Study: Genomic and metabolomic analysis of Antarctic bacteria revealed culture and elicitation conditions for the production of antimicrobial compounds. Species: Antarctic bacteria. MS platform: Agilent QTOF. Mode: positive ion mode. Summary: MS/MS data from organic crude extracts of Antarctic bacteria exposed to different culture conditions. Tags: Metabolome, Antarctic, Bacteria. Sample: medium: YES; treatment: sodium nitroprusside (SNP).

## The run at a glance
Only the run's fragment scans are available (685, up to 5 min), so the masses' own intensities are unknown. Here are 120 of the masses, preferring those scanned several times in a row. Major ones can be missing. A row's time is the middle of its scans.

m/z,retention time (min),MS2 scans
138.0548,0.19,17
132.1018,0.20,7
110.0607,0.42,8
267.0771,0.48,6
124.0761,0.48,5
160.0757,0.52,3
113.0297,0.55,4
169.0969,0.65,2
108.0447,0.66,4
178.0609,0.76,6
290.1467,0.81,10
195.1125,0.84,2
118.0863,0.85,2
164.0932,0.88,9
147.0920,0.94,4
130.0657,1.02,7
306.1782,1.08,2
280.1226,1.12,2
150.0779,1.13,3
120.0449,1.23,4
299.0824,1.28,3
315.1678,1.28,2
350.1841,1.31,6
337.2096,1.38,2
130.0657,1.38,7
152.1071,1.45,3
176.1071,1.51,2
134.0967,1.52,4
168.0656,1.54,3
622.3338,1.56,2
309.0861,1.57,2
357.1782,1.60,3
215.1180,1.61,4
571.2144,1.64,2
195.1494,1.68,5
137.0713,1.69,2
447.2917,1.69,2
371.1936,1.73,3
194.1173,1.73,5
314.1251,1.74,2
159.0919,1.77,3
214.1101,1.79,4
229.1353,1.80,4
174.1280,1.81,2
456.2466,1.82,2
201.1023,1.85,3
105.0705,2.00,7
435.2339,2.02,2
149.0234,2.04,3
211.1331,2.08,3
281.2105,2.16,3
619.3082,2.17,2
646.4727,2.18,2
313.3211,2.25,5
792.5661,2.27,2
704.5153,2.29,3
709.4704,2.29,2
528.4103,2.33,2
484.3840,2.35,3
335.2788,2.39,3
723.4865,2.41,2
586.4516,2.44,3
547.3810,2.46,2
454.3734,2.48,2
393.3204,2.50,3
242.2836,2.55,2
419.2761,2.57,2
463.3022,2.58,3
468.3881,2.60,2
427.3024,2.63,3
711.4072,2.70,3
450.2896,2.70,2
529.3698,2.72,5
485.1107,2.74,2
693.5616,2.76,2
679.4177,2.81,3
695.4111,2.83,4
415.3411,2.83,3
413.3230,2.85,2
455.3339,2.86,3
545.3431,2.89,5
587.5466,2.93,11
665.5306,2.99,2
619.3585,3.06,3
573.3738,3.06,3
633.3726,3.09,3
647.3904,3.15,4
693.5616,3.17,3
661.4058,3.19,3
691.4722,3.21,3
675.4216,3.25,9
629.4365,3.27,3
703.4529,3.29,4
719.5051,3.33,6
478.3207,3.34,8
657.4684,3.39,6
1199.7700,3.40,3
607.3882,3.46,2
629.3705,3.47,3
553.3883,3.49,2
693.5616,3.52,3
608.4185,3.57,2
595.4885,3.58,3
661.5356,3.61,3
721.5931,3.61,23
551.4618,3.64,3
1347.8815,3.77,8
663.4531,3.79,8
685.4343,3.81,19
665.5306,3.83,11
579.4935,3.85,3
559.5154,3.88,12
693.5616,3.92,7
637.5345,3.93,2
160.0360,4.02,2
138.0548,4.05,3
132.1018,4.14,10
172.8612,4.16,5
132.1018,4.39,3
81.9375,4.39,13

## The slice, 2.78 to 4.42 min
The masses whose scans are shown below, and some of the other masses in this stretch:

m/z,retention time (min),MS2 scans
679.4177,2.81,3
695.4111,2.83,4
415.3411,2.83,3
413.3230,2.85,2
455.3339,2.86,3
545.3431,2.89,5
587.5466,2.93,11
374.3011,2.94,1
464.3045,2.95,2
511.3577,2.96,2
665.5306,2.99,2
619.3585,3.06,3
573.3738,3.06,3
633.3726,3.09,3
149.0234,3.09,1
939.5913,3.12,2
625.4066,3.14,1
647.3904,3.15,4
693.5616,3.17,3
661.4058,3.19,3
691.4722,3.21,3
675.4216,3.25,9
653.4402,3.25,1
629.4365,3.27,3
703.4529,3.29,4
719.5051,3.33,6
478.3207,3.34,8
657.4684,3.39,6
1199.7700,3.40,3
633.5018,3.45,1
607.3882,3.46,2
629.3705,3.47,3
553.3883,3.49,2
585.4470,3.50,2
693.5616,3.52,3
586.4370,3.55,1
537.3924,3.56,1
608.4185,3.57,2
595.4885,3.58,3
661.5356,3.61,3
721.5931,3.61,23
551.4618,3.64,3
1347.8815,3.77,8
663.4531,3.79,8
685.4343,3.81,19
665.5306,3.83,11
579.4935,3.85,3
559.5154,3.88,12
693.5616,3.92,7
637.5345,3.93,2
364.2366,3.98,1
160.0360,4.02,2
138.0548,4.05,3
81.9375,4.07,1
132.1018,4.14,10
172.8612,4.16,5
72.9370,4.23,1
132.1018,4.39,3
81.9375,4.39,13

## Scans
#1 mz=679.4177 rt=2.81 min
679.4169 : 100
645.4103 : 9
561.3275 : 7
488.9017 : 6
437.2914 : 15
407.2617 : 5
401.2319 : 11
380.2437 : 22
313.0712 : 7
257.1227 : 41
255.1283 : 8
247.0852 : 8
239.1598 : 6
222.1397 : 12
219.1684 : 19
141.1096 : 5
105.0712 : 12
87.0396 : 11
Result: Tentatively CC(C)(C)c1cc(CCC(=O)OCC(CO)(CO)COC(=O)CCc2cc(C(C)(C)C)c(O)c(C(C)(C)C)c2)cc(C(C)(C)C)c1O (C39H60O8, [M+Na]+). Another ion of the same compound would help confirm this.
Assigned peaks:
  239.1598: C12H24NaO3+
  257.1227: C9H21O8+
  313.0712: C17H13O6+
  407.2617: C20H39O8+
  437.2914: C25H41O6+
  679.4169: precursor

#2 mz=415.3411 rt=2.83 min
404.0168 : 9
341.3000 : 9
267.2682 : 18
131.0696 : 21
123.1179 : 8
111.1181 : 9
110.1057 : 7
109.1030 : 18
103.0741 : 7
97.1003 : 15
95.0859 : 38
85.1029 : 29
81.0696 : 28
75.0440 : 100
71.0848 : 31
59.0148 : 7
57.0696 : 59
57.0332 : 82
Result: C24H47O5+; most likely C24H46O5 as [M+H]+. No structure assigned. Class: Glycerolipids.
Assigned peaks:
  57.0332: C3H5O+
  57.0696: C4H9+
  71.0848: C5H11+
  75.0440: C3H7O2+
  81.0696: C6H9+
  95.0859: C7H11+
  97.1003: C7H13+
  103.0741: C5H11O2+
  123.1179: C9H15+
  131.0696: C6H11O3+
  267.2682: C18H35O+
Ranked candidates for C24H48O6 [M+H-H2O]+:
  3-(2,3-Dihydroxypropoxy)-2-hydroxypropyl stearate, CCCCCCCCCCCCCCCCCC(=O)OCC(O)COCC(O)CO (11%)
  [2-(2,3-dihydroxypropoxy)-3-hydroxypropyl] octadecanoate, CCCCCCCCCCCCCCCCCC(=O)OCC(CO)OCC(O)CO (3%)
  other (86%)

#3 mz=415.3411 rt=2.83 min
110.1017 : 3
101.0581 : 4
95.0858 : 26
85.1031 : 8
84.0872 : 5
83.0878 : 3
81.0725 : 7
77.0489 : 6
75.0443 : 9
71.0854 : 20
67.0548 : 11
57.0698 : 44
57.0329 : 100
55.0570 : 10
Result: C24H47O5+; most likely C24H46O5 as [M+H]+. No structure assigned. Class: Glycerolipids.
Assigned peaks:
  57.0329: C3H5O+
  57.0698: C4H9+
  67.0548: C5H7+
  71.0854: C5H11+
  75.0443: C3H7O2+
  95.0858: C7H11+
Ranked candidates for C24H48O6 [M+H-H2O]+:
  3-(2,3-Dihydroxypropoxy)-2-hydroxypropyl stearate, CCCCCCCCCCCCCCCCCC(=O)OCC(O)COCC(O)CO (11%)
  [2-(2,3-dihydroxypropoxy)-3-hydroxypropyl] octadecanoate, CCCCCCCCCCCCCCCCCC(=O)OCC(CO)OCC(O)CO (3%)
  other (86%)

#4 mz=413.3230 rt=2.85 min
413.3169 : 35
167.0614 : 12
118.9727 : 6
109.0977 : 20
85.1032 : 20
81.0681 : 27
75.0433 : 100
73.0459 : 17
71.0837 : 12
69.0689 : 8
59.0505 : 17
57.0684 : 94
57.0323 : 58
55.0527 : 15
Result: The ion is C24H45O5+. A better scan would help confirm this.
Assigned peaks:
  55.0527: C4H7+
  57.0323: C3H5O+
  57.0684: C4H9+
  59.0505: C3H7O+
  69.0689: C5H9+
  71.0837: C5H11+
  75.0433: C3H7O2+
  81.0681: C6H9+

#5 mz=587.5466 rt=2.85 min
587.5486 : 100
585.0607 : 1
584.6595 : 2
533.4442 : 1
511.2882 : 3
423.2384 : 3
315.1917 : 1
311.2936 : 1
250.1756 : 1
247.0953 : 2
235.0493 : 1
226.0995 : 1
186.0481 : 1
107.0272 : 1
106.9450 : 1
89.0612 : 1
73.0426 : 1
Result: The ion is C36H72N2NaO2+. Another ion of the same compound would help confirm this.

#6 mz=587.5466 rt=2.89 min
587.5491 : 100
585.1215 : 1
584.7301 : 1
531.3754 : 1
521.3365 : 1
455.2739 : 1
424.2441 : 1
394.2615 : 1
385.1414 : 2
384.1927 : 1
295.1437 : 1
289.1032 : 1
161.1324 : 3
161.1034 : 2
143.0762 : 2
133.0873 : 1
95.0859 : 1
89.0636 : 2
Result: The ion is C36H72N2NaO2+. Another ion of the same compound would help confirm this.

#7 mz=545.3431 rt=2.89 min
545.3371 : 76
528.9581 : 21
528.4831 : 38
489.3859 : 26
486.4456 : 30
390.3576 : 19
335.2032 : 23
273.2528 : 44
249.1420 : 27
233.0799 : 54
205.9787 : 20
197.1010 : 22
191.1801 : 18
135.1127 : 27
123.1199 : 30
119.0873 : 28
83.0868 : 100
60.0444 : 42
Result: Fragments with one fitting formula: 83.0868 C6H11+, 60.0444 C2H6NO+. Formula: undetermined. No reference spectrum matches.

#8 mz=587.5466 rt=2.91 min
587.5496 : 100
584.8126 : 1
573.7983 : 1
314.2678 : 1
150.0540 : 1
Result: The ion is C36H72N2NaO2+. Another ion of the same compound would help confirm this.

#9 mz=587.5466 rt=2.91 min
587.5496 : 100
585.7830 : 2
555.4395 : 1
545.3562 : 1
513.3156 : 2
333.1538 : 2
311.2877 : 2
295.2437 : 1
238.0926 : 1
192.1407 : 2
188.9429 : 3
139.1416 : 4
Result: The ion is C36H72N2NaO2+. Another ion of the same compound would help confirm this.

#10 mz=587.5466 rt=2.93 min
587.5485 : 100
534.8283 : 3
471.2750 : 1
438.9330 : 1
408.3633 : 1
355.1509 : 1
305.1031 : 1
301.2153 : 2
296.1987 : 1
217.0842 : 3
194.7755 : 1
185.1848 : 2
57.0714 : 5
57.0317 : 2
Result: Ion formula probably C36H72N2NaO2+. Another ion of the same compound would help confirm this.

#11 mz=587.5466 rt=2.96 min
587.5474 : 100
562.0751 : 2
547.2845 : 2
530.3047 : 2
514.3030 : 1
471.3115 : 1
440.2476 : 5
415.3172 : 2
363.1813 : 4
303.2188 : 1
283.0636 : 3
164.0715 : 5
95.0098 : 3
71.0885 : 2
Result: Ion formula probably C36H72N2NaO2+. Another ion of the same compound would help confirm this.

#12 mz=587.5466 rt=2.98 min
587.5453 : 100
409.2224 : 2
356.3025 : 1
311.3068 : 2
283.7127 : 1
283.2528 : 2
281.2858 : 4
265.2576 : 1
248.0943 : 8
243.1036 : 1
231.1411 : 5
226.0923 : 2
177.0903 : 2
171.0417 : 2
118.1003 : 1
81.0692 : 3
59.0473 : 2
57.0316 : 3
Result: Ion formula probably C36H72N2NaO2+. Another ion of the same compound would help confirm this.

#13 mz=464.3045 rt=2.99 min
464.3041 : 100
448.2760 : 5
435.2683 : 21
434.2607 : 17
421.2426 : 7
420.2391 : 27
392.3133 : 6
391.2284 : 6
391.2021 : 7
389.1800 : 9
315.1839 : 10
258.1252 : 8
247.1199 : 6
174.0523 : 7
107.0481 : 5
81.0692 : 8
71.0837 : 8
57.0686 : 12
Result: C32H38N3+; most likely C32H37N3 as [M+H]+. No structure assigned.
Assigned peaks:
  57.0686: C4H9+
  71.0837: C5H11+
  81.0692: C6H9+
  247.1199: C17H15N2+
  258.1252: C19H16N+
  315.1839: C22H23N2+
  420.2391: C29H30N3+ loss of C3H8
  434.2607: C30H32N3+ loss of C2H6
  448.2760: C31H34N3+ loss of CH4
  464.3041: precursor
Ranked candidates for C32H37N3 [M+H]+:
  CCN(CC)c1ccc(-c2cc(-c3ccc(C)cc3)cc(-c3ccc(N(CC)CC)cc3)n2)cc1 (5%)
  CCN=C1C=CC(=C(c2ccc(N(C)CC)cc2)c2ccc(N(CC)CC)cc2)c2ccccc21 (4%)
  CCn1c(C)c(C)c2c(-c3cc4c5c(c3)CCCN5CCC4)c(-c3ccc(N(C)C)cc3)ccc21 (3%)
  other (88%)

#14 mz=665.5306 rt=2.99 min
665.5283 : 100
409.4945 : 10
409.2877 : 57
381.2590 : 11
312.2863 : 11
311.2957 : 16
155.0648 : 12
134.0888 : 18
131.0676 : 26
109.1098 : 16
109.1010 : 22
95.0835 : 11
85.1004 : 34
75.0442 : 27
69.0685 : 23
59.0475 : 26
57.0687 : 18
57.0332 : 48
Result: Fragments with one fitting formula: 109.1010 C8H13+, 85.1004 C6H13+, 75.0442 C3H7O2+, 69.0685 C5H9+, 59.0475 C3H7O+, 57.0687 C4H9+, 57.0332 C3H5O+. Formula: undetermined. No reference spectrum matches.

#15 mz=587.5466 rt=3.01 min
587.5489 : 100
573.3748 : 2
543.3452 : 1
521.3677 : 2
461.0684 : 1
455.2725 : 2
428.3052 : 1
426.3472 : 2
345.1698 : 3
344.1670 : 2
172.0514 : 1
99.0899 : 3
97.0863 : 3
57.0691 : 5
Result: Ion formula probably C36H72N2NaO2+. Another ion of the same compound would help confirm this.

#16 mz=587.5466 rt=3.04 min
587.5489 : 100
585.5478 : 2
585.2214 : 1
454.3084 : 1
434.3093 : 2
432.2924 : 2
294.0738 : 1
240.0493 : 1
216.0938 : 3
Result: The ion is C36H72N2NaO2+. Another ion of the same compound would help confirm this.

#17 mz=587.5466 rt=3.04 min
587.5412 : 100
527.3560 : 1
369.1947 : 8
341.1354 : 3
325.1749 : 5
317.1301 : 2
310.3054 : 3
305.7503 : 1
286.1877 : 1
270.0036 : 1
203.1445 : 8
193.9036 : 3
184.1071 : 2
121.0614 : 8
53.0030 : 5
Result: The ion is C36H72N2NaO2+. Another ion of the same compound would help confirm this.

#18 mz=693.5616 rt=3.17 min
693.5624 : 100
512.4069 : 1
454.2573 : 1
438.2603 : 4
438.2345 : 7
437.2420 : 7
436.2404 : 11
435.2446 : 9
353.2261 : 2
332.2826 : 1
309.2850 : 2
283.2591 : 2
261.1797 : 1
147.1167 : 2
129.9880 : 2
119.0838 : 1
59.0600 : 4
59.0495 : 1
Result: Fragments with one fitting formula: 147.1167 C11H15+, 59.0600 C2H7N2+, 59.0495 C3H7O+. Formula: undetermined. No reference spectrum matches.

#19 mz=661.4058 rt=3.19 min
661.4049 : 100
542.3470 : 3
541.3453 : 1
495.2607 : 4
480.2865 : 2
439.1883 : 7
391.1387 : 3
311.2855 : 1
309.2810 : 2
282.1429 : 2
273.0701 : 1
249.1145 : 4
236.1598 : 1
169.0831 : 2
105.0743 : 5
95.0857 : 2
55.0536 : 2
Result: Fragments with one fitting formula: 95.0857 C7H11+, 55.0536 C4H7+. Formula: undetermined. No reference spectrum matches.

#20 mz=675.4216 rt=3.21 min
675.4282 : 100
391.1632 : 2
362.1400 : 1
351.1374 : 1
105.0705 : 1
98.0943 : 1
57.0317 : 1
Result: Ion formula probably C40H60NaO7+. A better scan would help confirm this.

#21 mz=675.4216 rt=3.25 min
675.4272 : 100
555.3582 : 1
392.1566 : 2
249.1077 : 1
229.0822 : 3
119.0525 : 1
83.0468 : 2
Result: C40H60NaO7+; most likely C40H60O7 as [M+Na]+. No structure assigned. A better scan would help confirm this.
Assigned peaks:
  83.0468: C3H8NaO+
  229.0822: C12H14NaO3+
  249.1077: C12H18NaO4+
  675.4272: precursor

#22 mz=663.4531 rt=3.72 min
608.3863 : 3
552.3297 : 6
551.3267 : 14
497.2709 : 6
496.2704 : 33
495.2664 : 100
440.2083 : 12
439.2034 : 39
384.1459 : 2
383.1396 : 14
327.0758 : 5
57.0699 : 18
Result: Level 3: C42H63O4P | [M+H]+ | Tris(2,4-di-tert-butylphenyl)phosphate or isomer | c1cc(C(C)(C)C)cc(C(C)(C)C)c1OP(=O)(Oc1ccc(C(C)(C)C)cc1C(C)(C)C)Oc1ccc(C(C)(C)C)cc1C(C)(C)C. Compound class: Organic acids and derivatives / Organic phosphoric acids and derivatives.
Assigned peaks:
  327.0758: C18H16O4P+
  383.1396: C22H24O4P+
  439.2034: C26H32O4P+
  495.2664: C30H40O4P+
  551.3267: C34H48O4P+

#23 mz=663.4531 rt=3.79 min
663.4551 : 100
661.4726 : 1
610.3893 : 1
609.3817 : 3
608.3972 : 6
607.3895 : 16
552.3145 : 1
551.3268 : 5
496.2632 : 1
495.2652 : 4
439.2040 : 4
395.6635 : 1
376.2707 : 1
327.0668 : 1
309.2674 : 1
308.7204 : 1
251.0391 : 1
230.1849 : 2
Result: C42H63O4P, [M+H]+: Tris(2,4-di-tert-butylphenyl)phosphate or an isomer (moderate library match). CC(C)(C)c1ccc(OP(=O)(Oc2ccc(C(C)(C)C)cc2C(C)(C)C)Oc2ccc(C(C)(C)C)cc2C(C)(C)C)c(C(C)(C)C)c1. Compound class: Organic phosphoric acids and derivatives.
Assigned peaks:
  439.2040: C26H32O4P+
  495.2652: C30H40O4P+
  551.3268: C34H48O4P+
  607.3895: C38H56O4P+ loss of C4H8
  663.4551: precursor

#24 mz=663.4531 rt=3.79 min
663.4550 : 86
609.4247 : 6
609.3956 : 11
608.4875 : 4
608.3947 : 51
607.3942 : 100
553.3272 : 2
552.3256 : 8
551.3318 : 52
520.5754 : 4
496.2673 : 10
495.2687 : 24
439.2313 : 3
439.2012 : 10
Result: Neutral formula C42H63O4P ([M+H]+); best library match Tris(2,4-di-tert-butylphenyl)phosphate, SMILES CC(C)(C)c1ccc(OP(=O)(Oc2ccc(C(C)(C)C)cc2C(C)(C)C)Oc2ccc(C(C)(C)C)cc2C(C)(C)C)c(C(C)(C)C)c1. Class: Organic acids and derivatives / Organic phosphoric acids and derivatives.
Assigned peaks:
  439.2012: C26H32O4P+
  495.2687: C30H40O4P+
  551.3318: C34H48O4P+
  607.3942: C38H56O4P+ loss of C4H8
  663.4550: precursor

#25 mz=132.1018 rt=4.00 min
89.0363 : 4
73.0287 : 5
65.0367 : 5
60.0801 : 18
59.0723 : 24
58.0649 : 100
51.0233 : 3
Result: The ion is C6H14NO2+. Class: Organonitrogen compounds.
Assigned peaks:
  58.0649: C3H8N+ loss of C3H6O2
  60.0801: C3H10N+ loss of C3H4O2
  65.0367: C5H5+
  73.0287: C3H5O2+ loss of C3H9N
Ranked candidates for C6H13NO2 [M+H]+:
  Beta-alanine betaine, C[N+](C)(C)CCC(=O)[O-] (52%)
  other (48%)

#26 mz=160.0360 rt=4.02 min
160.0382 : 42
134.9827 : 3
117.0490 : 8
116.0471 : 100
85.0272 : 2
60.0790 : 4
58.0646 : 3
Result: C7H7NNaO2+; most likely C7H7NO2 as [M+Na]+. No structure assigned.
Assigned peaks:
  116.0471: C6H7NNa+ loss of CO2
  160.0382: precursor
Ranked candidates for C7H7NO2 [M+Na]+:
  2-Pyridylacetic acid, O=C(O)Cc1ccccn1 (21%)
  phenylcarbamic acid, O=C(O)Nc1ccccc1 (3%)
  other (76%)

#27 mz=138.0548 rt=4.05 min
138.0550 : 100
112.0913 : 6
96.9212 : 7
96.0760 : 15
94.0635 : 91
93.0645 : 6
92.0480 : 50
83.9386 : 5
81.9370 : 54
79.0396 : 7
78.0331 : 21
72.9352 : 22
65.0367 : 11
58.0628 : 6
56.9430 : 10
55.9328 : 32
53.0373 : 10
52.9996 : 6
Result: Appears at about the same time as scan 26, and together they fit one molecule, C7H7NO2, as [M+Na]+ there and [M+H]+ here. That would make the ion C7H8NO2+.
Assigned peaks:
  53.0373: C4H5+ loss of C3H3NO2
  78.0331: C5H4N+ loss of C2H4O2
  92.0480: C6H6N+ loss of CH2O2
  94.0635: C6H8N+ loss of CO2
  138.0550: precursor

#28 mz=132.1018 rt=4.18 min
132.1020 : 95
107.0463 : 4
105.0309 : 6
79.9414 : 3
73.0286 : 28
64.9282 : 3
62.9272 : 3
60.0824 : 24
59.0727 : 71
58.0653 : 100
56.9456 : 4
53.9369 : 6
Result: The ion is C6H14NO2+. Class: Organonitrogen compounds.
Assigned peaks:
  58.0653: C3H8N+ loss of C3H6O2
  73.0286: C3H5O2+ loss of C3H9N
  132.1020: precursor
Ranked candidates for C6H13NO2 [M+H]+:
  Beta-alanine betaine, C[N+](C)(C)CCC(=O)[O-] (52%)
  other (48%)

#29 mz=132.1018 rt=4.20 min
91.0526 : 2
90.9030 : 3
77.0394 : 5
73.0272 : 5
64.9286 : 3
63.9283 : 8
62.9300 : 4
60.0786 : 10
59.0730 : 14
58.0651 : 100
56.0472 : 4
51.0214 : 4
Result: The ion is C6H14NO2+. Class: Organonitrogen compounds.
Assigned peaks:
  51.0214: C4H3+
  58.0651: C3H8N+ loss of C3H6O2
  73.0272: C3H5O2+ loss of C3H9N
Ranked candidates for C6H13NO2 [M+H]+:
  Beta-alanine betaine, C[N+](C)(C)CCC(=O)[O-] (51%)
  other (49%)

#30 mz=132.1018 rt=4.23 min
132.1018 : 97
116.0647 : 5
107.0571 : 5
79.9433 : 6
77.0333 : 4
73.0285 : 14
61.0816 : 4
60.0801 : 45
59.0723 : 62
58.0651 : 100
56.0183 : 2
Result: The ion is C6H14NO2+. Class: Organonitrogen compounds.
Assigned peaks:
  58.0651: C3H8N+ loss of C3H6O2
  60.0801: C3H10N+ loss of C3H4O2
  73.0285: C3H5O2+ loss of C3H9N
  132.1018: precursor
Ranked candidates for C6H13NO2 [M+H]+:
  Beta-alanine betaine, C[N+](C)(C)CCC(=O)[O-] (52%)
  other (48%)

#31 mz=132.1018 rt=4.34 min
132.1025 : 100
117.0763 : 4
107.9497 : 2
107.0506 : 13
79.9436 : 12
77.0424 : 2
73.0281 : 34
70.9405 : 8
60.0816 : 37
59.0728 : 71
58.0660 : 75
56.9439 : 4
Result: The ion is C6H14NO2+. Class: Organonitrogen compounds.
Assigned peaks:
  58.0660: C3H8N+ loss of C3H6O2
  60.0816: C3H10N+ loss of C3H4O2
  73.0281: C3H5O2+ loss of C3H9N
  132.1025: precursor
Ranked candidates for C6H13NO2 [M+H]+:
  Beta-alanine betaine, C[N+](C)(C)CCC(=O)[O-] (52%)
  other (48%)

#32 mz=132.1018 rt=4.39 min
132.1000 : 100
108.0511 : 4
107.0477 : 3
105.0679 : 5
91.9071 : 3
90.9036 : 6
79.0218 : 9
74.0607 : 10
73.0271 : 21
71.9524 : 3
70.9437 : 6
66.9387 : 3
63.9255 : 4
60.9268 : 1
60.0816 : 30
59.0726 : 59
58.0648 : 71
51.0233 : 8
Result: The ion is C6H14NO2+. Class: Organonitrogen compounds.
Assigned peaks:
  51.0233: C4H3+
  58.0648: C3H8N+ loss of C3H6O2
  60.0816: C3H10N+ loss of C3H4O2
  73.0271: C3H5O2+ loss of C3H9N
  74.0607: C3H8NO+ loss of C3H6O
  132.1000: precursor
Ranked candidates for C6H13NO2 [M+H]+:
  Beta-alanine betaine, C[N+](C)(C)CCC(=O)[O-] (51%)
  other (49%)

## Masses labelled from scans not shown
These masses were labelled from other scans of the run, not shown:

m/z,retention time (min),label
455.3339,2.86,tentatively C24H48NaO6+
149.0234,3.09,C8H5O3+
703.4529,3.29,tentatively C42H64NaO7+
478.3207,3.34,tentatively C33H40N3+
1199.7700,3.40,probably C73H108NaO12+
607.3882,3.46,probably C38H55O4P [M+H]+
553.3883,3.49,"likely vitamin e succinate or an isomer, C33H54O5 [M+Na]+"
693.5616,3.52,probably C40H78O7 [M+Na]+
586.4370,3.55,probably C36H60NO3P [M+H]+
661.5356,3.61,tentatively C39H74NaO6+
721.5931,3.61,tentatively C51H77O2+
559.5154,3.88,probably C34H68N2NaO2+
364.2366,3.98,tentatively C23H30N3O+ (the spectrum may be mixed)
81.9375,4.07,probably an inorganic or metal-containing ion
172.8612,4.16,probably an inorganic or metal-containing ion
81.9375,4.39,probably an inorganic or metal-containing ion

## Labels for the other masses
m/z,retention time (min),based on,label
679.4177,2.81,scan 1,"tentatively CC(C)(C)c1cc(CCC(=O)OCC(CO)(CO)COC(=O)CCc2cc(C(C)(C)C)c(O)c(C(C)(C)C)c2)cc(C(C)(C)C)c1O, C39H60O8 [M+Na]+, usually a lab contaminant"
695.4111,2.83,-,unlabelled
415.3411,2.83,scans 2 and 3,probably C24H46O5 [M+H]+
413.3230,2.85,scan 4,probably C24H45O5+
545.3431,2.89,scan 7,unlabelled
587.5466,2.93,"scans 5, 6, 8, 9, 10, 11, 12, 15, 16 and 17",probably C36H72N2NaO2+
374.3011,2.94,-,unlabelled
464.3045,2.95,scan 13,probably C32H37N3 [M+H]+
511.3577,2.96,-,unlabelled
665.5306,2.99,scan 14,unlabelled
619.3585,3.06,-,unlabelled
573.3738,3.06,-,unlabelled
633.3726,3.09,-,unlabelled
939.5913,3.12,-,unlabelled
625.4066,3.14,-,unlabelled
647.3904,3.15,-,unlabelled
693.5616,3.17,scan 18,unlabelled
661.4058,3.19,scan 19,unlabelled
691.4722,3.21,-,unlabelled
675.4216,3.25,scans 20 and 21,probably C40H60O7 [M+Na]+
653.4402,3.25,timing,probably [M+H]+ of the molecule that gives 675.4216 (C40H60O7)
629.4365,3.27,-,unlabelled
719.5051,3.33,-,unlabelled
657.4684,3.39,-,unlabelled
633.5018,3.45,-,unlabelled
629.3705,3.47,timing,probably [M+Na]+ of the molecule that gives 607.3882 (C38H55O4P)
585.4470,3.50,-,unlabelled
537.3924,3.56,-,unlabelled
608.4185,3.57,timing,probably [M+Na]+ of the molecule that gives 586.4370 (C36H60NO3P)
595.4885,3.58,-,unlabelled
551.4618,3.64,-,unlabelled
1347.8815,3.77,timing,"probably [2M+Na]+ of the molecule that gives 663.4531 (putatively Tris(2,4-di-tert-butylphenyl)phosphate), usually a lab contaminant"
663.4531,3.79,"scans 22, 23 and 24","putatively Tris(2,4-di-tert-butylphenyl)phosphate, C42H63O4P [M+H]+, usually a lab contaminant"
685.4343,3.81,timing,"probably [M+Na]+ of the molecule that gives 663.4531 (putatively Tris(2,4-di-tert-butylphenyl)phosphate), usually a lab contaminant"
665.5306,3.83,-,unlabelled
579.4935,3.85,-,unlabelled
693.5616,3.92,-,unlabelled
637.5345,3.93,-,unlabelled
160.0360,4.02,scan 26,probably C7H7NO2 [M+Na]+
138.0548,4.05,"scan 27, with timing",probably [M+H]+ of the molecule that gives 160.0360 (C7H7NO2)
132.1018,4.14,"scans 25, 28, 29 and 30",C6H14NO2+
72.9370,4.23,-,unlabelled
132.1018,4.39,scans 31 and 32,C6H14NO2+

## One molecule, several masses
- At 3.25 min, 2 masses probably come from one molecule, C40H60O7: 675.4216 [M+Na]+ and 653.4402 [M+H]+.
- At 3.46 min, 2 masses probably come from one molecule, C38H55O4P: 607.3882 [M+H]+ and 629.3705 [M+Na]+.
- At 3.55 min, 2 masses probably come from one molecule, C36H60NO3P: 586.4370 [M+H]+ and 608.4185 [M+Na]+.
- At 3.79 min, 3 masses probably come from one molecule, putatively Tris(2,4-di-tert-butylphenyl)phosphate (C42H63O4P), usually a lab contaminant: 663.4531 [M+H]+, 685.4343 [M+Na]+ and 1347.8815 [2M+Na]+.
- At 4.02 min, 2 masses probably come from one molecule, C7H7NO2: 160.0360 [M+Na]+ and 138.0548 [M+H]+.